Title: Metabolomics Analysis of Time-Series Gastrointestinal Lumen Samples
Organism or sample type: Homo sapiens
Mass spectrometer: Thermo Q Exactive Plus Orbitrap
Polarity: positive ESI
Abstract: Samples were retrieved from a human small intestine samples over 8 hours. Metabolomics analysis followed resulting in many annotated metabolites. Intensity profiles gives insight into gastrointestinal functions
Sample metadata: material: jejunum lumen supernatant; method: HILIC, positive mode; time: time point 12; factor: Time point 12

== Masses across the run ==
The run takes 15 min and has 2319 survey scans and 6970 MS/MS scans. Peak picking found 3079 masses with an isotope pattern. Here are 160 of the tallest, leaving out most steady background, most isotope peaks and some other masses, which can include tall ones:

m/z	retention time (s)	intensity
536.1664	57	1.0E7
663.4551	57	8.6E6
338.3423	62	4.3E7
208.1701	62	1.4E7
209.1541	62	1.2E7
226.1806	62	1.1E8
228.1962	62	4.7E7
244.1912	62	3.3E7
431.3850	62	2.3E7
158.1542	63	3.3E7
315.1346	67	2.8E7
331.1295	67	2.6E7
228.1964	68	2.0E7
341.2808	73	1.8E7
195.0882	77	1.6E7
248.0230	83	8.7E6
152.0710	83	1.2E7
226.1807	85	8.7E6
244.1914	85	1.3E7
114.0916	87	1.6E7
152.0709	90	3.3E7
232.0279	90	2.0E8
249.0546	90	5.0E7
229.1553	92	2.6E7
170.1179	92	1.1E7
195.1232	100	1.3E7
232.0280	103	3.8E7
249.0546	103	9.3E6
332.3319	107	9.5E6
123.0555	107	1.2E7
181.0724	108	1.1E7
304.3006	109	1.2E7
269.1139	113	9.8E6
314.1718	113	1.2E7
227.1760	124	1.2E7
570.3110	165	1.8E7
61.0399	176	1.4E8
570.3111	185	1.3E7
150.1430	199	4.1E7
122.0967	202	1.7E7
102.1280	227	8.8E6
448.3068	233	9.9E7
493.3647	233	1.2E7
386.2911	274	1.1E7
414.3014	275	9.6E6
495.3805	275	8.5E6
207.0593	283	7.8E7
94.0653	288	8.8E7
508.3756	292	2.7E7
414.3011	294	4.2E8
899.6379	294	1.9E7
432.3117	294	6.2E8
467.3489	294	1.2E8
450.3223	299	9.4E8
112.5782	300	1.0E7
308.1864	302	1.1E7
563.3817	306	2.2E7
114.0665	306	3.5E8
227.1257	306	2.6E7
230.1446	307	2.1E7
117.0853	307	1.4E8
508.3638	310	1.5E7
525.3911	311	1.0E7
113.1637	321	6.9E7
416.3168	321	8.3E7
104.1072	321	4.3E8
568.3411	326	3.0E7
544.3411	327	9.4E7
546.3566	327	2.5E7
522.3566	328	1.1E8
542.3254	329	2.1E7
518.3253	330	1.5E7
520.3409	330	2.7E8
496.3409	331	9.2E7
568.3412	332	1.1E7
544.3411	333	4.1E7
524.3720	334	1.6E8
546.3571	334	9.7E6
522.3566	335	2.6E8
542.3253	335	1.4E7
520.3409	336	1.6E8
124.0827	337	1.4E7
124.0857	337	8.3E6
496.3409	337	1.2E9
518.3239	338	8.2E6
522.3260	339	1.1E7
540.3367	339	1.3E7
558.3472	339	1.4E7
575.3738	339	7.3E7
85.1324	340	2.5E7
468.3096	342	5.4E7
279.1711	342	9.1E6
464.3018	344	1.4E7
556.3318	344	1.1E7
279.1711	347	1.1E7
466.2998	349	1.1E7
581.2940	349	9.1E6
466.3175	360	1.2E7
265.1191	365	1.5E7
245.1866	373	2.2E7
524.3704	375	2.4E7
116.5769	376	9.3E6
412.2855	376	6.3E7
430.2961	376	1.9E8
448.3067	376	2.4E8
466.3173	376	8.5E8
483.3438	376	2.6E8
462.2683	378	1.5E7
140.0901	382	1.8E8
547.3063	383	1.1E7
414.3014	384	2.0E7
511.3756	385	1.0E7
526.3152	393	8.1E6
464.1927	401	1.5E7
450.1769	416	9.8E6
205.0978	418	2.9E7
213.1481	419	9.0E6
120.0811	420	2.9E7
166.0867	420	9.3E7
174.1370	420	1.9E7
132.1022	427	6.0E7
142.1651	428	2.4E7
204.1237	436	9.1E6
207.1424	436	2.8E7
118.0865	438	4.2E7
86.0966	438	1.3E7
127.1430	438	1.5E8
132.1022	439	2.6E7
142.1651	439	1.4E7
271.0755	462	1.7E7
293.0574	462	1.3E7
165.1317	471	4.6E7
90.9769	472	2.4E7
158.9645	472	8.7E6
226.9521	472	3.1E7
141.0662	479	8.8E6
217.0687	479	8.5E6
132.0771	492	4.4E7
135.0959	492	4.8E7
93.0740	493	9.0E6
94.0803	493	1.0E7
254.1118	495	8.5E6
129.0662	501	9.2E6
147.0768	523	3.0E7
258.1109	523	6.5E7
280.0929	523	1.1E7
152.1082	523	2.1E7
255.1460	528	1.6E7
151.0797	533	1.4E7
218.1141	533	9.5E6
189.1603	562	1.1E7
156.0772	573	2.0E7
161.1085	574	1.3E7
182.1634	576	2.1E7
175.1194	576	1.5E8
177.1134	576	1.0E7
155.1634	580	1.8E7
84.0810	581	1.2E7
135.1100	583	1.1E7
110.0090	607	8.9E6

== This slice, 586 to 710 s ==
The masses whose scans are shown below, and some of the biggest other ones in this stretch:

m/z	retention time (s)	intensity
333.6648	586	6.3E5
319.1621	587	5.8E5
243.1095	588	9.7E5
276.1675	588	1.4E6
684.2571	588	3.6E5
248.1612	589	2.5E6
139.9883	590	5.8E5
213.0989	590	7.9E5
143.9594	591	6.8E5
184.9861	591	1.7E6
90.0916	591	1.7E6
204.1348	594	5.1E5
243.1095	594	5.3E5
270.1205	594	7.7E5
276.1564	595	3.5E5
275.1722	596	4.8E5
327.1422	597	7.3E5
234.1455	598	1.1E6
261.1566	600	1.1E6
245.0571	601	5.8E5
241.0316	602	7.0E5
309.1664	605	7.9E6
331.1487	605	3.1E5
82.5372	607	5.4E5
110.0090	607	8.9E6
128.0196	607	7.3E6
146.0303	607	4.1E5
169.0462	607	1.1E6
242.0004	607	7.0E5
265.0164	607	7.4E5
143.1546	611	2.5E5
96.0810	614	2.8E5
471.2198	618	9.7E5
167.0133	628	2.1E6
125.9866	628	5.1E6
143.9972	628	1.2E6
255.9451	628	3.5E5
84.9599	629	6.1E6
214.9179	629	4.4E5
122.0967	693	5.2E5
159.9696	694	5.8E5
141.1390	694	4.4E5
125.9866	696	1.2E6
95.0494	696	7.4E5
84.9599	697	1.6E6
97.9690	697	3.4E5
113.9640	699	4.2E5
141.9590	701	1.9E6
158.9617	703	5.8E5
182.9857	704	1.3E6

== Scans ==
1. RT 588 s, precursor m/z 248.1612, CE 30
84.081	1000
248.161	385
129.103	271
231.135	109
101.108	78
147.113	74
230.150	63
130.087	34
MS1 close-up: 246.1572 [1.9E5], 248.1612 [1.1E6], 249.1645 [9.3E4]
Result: Level 3: related to the [M+H]+ ion of Lysyl-serine, NCCCCC(N)C(=O)NC(CO)C(=O)O, with +CH2 (+14.0157 Da). That gives C10H21N3O4 ([M+H]+). Likely change: one more CH2 (methylated form or homolog).
Peaks: 84.081 C5H10N+ (loss of C5H12N2O4); 101.108 C5H13N2+ (loss of C5H9NO4); 129.103 C6H13N2O+ (loss of C4H9NO3); 130.087 C6H12NO2+ (loss of C4H10N2O2); 147.113 C6H15N2O2+ (loss of C4H7NO2); 230.150 C10H20N3O3+ (loss of H2O); 231.135 C10H19N2O4+ (loss of NH3); 248.161 C10H22N3O4+ precursor

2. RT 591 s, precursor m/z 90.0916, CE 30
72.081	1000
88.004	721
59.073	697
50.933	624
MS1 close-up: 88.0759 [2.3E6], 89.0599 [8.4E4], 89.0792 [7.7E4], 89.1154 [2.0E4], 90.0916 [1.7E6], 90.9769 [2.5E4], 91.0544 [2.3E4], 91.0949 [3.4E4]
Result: Likely formula C4H11NO ([M+H]+, ion C4H12NO+). Estimated probability 0.91.
Peaks: 72.081 C4H10N+ (loss of H2O)
Possible structures for C4H11NO [M+H]+ (probability): Dimethylethanolamine, CN(C)CCO 0.37; (trimethylazaniumyl)methanolate, C[N+](C)(C)C[O-] 0.11; 2-(ethylamino)ethanol, CCNCCO 0.08; other 0.44

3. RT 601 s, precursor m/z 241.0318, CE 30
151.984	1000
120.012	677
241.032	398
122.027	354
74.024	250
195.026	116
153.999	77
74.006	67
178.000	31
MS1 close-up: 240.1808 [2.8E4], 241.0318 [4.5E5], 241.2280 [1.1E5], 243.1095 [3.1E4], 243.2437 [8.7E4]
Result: [M+H]+, C6H12N2O4S2, NC(CSSCC(N)C(=O)O)C(=O)O, Cystine [level 2].
Peaks: 74.006 C2H4NS+ (loss of C4H9NO4S); 74.024 C2H4NO2+ (loss of C4H9NO2S2); 120.012 C3H6NO2S+ (loss of C3H7NO2S); 122.027 C3H8NO2S+ (loss of C3H5NO2S); 151.984 C3H6NO2S2+ (loss of C3H7NO2); 153.999 C3H8NO2S2+ (loss of C3H5NO2); 178.000 C5H8NO2S2+ (loss of CH5NO2); 195.026 C5H11N2O2S2+ (loss of CH2O2); 241.032 C6H13N2O4S2+ precursor

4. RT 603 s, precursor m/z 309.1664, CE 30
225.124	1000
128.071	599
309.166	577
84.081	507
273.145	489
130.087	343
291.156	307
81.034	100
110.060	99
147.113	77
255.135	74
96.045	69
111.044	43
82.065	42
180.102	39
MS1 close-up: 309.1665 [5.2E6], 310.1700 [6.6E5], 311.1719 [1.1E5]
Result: Putatively fructosyl-lysine (C12H24N2O7, [M+H]+): C(=O)(CNCCCCC(N)C(=O)O)C(O)C(O)C(O)CO.
Peaks: 81.034 C5H5O+; 82.065 C5H8N+; 84.081 C5H10N+; 96.045 C5H6NO+; 110.060 C6H8NO+; 111.044 C6H7O2+; 128.071 C6H10NO2+ (loss of C6H15NO5); 130.087 C6H12NO2+ (*CCCCC(N)C(=O)O); 147.113 C6H15N2O2+ (*NCCCCC(N)C(=O)O); 180.102 C10H14NO2+; 225.124 C11H17N2O3+; 255.135 C12H19N2O4+ (loss of 3 H2O); 273.145 C12H21N2O5+ (loss of 2 H2O); 291.156 C12H23N2O6+ (loss of H2O); 309.166 C12H25N2O7+ precursor

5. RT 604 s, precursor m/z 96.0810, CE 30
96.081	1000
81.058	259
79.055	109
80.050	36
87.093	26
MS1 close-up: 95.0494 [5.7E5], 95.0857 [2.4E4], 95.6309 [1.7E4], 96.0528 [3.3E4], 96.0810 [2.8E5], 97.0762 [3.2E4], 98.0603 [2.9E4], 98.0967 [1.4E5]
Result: Likely formula C6H9N ([M+H]+, ion C6H10N+). Estimated probability 0.94.
Peaks: 79.055 C6H7+ (loss of NH3); 80.050 C5H6N+ (loss of CH4); 96.081 C6H10N+ precursor
Possible structures for C6H9N [M+H]+ (probability): 2,5-Dimethyl-1H-pyrrole, Cc1ccc(C)[nH]1 0.47; 2,4-dimethyl-1H-pyrrole, Cc1c[nH]c(C)c1 0.06; 2,3-dimethyl-1H-pyrrole, Cc1cc[nH]c1C 0.05; 3,4-dimethyl-1H-pyrrole, Cc1c[nH]cc1C 0.03; other 0.39

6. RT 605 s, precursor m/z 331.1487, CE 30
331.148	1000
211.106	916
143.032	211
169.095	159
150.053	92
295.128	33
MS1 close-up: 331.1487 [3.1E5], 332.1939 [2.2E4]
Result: Comes out with scan 4, and together they fit one molecule, C12H24N2O7, as [M+H]+ there and [M+Na]+ here. So this ion is probably C12H24N2NaO7+.
Peaks: 143.032 C4H8NaO4+ (loss of C8H16N2O3); 150.053 C6H9NNaO2+ (loss of C6H15NO5); 169.095 C6H14N2NaO2+ (loss of C6H10O5); 211.106 C8H16N2NaO3+ (loss of C4H8O4); 331.148 C12H24N2NaO7+ precursor
Possible structures for C12H24N2O7 [M+Na]+ (probability): NC(CCCCNC(C=O)C(O)C(O)C(O)CO)C(=O)O 0.42; NC(CCCCNC1OC(CO)C(O)C(O)C1O)C(=O)O 0.04; Glucoselysine, NC(CCCCNC1C(O)OC(CO)C(O)C1O)C(=O)O 0.04; other 0.50

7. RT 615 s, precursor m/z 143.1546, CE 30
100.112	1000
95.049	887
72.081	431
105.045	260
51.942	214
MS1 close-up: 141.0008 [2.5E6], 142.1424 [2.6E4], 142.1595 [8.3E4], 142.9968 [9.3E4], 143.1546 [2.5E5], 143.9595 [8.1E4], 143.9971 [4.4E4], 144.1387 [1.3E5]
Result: Ion formula C8H19N2+; adduct and structure open. Estimated probability 0.99.
Peaks: 72.081 C4H10N+ (loss of C4H9N); 100.112 C6H14N+ (loss of C2H5N)

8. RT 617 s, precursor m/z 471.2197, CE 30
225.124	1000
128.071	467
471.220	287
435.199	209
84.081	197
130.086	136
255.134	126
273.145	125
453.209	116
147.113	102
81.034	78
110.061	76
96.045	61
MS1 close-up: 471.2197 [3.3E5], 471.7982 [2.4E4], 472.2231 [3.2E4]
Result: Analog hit: fructosyl-lysine | NC(CCCCNCC(=O)C(O)C(O)C(O)CO)C(=O)O | [M+H]+ | delta +162.0528 | +C6H10O5. So [M+H]+ of C18H34N2O12. The scaffold is a hypothesis.
Peaks: 81.034 C5H5O+; 84.081 C5H10N+; 96.045 C5H6NO+; 110.061 C6H8NO+; 128.071 C6H10NO2+; 130.086 C6H12NO2+; 147.113 C6H15N2O2+; 225.124 C11H17N2O3+; 273.145 C12H21N2O5+ (loss of C6H14O7); 435.199 C18H31N2O10+ (loss of 2 H2O); 453.209 C18H33N2O11+ (loss of H2O); 471.220 C18H35N2O12+ precursor

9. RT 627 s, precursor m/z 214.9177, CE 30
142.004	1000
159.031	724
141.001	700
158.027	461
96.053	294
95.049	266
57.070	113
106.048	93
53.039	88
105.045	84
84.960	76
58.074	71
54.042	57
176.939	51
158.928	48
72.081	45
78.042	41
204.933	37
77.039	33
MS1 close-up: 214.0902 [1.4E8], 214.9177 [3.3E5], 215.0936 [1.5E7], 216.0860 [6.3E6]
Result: Not annotated. The spectrum may be mixed.

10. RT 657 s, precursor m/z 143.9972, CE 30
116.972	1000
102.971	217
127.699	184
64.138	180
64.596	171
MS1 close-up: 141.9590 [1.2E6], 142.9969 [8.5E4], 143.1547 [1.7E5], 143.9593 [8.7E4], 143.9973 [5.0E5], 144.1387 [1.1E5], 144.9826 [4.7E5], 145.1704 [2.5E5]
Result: Likely inorganic or metal-containing ion. This scan alone may not settle the call. Estimated probability 0.78.

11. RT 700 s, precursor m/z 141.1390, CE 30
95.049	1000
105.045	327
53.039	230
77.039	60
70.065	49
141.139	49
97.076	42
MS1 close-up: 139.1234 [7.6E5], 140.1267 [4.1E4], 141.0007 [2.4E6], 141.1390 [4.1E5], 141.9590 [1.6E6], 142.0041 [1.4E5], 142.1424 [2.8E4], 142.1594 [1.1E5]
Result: Likely formula C8H16N2 ([M+H]+, ion C8H17N2+). Some main peaks are unassigned, so the spectrum may be mixed. The spectrum may be mixed.

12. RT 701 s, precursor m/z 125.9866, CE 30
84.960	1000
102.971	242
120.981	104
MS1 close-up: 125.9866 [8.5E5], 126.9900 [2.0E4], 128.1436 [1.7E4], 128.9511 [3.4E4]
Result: Likely calcium adduct ion: CaC3H4NO2+. Estimated probability 0.65.

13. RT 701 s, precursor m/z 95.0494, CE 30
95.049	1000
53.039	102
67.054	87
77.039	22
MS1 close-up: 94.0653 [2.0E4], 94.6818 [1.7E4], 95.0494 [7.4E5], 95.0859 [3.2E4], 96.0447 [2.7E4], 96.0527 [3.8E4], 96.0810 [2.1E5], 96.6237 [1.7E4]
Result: Likely formula C6H6O ([M+H]+, ion C6H7O+). Estimated probability 0.88.
Peaks: 53.039 C4H5+ (loss of C2H2O); 67.054 C5H7+ (loss of CO); 77.039 C6H5+ (loss of H2O); 95.049 C6H7O+ precursor
Possible structures for C6H6O [M+H]+ (probability): Phenol, Oc1ccccc1 0.43; other 0.57

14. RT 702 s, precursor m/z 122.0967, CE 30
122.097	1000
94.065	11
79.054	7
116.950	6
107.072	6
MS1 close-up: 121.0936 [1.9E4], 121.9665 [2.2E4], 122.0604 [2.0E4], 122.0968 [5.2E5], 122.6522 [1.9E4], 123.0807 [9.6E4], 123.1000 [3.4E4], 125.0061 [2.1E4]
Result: Likely formula C8H11N ([M+H]+, ion C8H12N+). Estimated probability 0.83.
Peaks: 79.054 C6H7+ (loss of C2H5N); 94.065 C6H8N+ (loss of C2H4); 122.097 C8H12N+ precursor
Possible structures for C8H11N [M+H]+ (probability): 5-Ethyl-2-methylpyridine, CCc1ccc(C)nc1 0.33; 2-Ethylaniline, CCc1ccccc1N 0.08; N-ethylaniline, CCNc1ccccc1 0.08; other 0.51

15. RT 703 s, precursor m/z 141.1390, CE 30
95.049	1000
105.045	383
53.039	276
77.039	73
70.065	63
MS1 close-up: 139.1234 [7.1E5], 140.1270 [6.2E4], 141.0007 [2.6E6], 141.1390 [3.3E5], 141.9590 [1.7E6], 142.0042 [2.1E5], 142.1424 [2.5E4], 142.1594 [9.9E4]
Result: Likely formula C8H16N2 ([M+H]+, ion C8H17N2+). Some main peaks are unassigned, so the spectrum may be mixed. The spectrum may be mixed.

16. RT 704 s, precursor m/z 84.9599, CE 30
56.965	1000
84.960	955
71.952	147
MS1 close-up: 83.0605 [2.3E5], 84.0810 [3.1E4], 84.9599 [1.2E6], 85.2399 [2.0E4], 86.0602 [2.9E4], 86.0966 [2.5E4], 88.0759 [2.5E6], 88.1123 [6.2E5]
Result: Likely inorganic or metal-containing ion. This scan alone may not settle the call. Estimated probability 0.78.

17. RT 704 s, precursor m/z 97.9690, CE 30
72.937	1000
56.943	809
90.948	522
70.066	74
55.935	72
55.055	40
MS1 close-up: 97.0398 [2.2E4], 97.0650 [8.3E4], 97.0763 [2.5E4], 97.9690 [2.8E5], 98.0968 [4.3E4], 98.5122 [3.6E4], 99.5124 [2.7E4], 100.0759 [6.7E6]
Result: Likely inorganic or metal-containing ion. Estimated probability 0.80.

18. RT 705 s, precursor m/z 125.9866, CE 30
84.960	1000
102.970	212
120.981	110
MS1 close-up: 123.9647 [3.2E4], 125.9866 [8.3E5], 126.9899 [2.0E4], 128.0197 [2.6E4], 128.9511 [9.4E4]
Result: Likely calcium adduct ion: CaC3H4NO2+. Estimated probability 0.65.

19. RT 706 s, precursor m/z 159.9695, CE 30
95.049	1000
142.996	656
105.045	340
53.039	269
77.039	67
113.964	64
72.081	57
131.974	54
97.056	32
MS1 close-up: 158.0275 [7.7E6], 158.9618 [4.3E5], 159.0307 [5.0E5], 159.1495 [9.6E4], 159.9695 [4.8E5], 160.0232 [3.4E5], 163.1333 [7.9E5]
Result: Not annotated.

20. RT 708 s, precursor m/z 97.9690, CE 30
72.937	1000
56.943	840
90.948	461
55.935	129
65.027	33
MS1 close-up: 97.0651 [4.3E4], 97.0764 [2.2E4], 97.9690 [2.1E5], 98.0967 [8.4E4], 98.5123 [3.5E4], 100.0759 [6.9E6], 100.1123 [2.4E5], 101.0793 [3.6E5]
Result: Likely inorganic or metal-containing ion. Estimated probability 0.80.

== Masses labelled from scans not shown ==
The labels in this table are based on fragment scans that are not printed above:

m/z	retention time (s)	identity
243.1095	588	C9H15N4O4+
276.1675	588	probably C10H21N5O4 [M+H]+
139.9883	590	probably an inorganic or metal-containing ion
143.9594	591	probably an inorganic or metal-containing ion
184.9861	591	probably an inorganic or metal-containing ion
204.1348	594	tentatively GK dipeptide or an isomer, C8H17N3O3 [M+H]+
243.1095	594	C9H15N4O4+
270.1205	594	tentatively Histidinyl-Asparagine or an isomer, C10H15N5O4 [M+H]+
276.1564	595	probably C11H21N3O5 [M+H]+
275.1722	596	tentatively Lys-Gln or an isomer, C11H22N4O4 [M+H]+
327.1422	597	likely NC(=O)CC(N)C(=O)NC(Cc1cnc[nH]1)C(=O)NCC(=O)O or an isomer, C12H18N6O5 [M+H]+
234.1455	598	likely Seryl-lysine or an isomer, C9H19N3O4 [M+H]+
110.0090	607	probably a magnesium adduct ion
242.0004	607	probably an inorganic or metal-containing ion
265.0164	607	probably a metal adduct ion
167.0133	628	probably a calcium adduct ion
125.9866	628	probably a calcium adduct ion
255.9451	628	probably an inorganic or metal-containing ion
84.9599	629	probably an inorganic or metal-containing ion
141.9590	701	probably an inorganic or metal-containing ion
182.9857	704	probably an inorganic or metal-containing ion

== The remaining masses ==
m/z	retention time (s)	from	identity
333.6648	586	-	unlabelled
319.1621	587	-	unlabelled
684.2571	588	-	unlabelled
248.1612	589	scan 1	probably C10H21N3O4 [M+H]+
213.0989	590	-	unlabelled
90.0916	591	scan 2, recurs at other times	probably C4H11NO [M+H]+ (perhaps background, or a peak's tail)
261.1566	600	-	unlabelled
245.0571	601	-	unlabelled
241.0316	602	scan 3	putatively Cystine, C6H12N2O4S2 [M+H]+
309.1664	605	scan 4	putatively fructosyl-lysine, C12H24N2O7 [M+H]+
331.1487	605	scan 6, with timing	probably [M+Na]+ of the molecule that gives 309.1664 (putatively fructosyl-lysine)
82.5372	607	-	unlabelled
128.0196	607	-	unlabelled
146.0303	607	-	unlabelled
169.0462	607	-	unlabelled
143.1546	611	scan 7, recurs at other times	C8H19N2+ (perhaps background, or a peak's tail)
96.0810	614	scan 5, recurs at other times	probably C6H9N [M+H]+ (perhaps background, or a peak's tail)
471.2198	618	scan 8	probably C18H34N2O12 [M+H]+
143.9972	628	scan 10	probably an inorganic or metal-containing ion
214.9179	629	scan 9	unlabelled
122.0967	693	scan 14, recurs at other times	probably C8H11N [M+H]+ (perhaps background, or a peak's tail)
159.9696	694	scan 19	unlabelled
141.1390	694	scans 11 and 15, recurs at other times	probably C8H16N2 [M+H]+ (the spectrum may be mixed) (perhaps background, or a peak's tail)
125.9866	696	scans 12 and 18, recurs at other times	probably a calcium adduct ion (perhaps background, or a peak's tail)
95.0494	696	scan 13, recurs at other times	probably C6H6O [M+H]+ (perhaps background, or a peak's tail)
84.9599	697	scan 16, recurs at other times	probably an inorganic or metal-containing ion (perhaps background, or a peak's tail)
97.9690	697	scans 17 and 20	probably an inorganic or metal-containing ion
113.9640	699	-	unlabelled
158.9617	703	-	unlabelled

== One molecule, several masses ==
- At 605 s, 2 masses probably come from one molecule, putatively fructosyl-lysine (C12H24N2O7): 309.1664 [M+H]+ and 331.1487 [M+Na]+.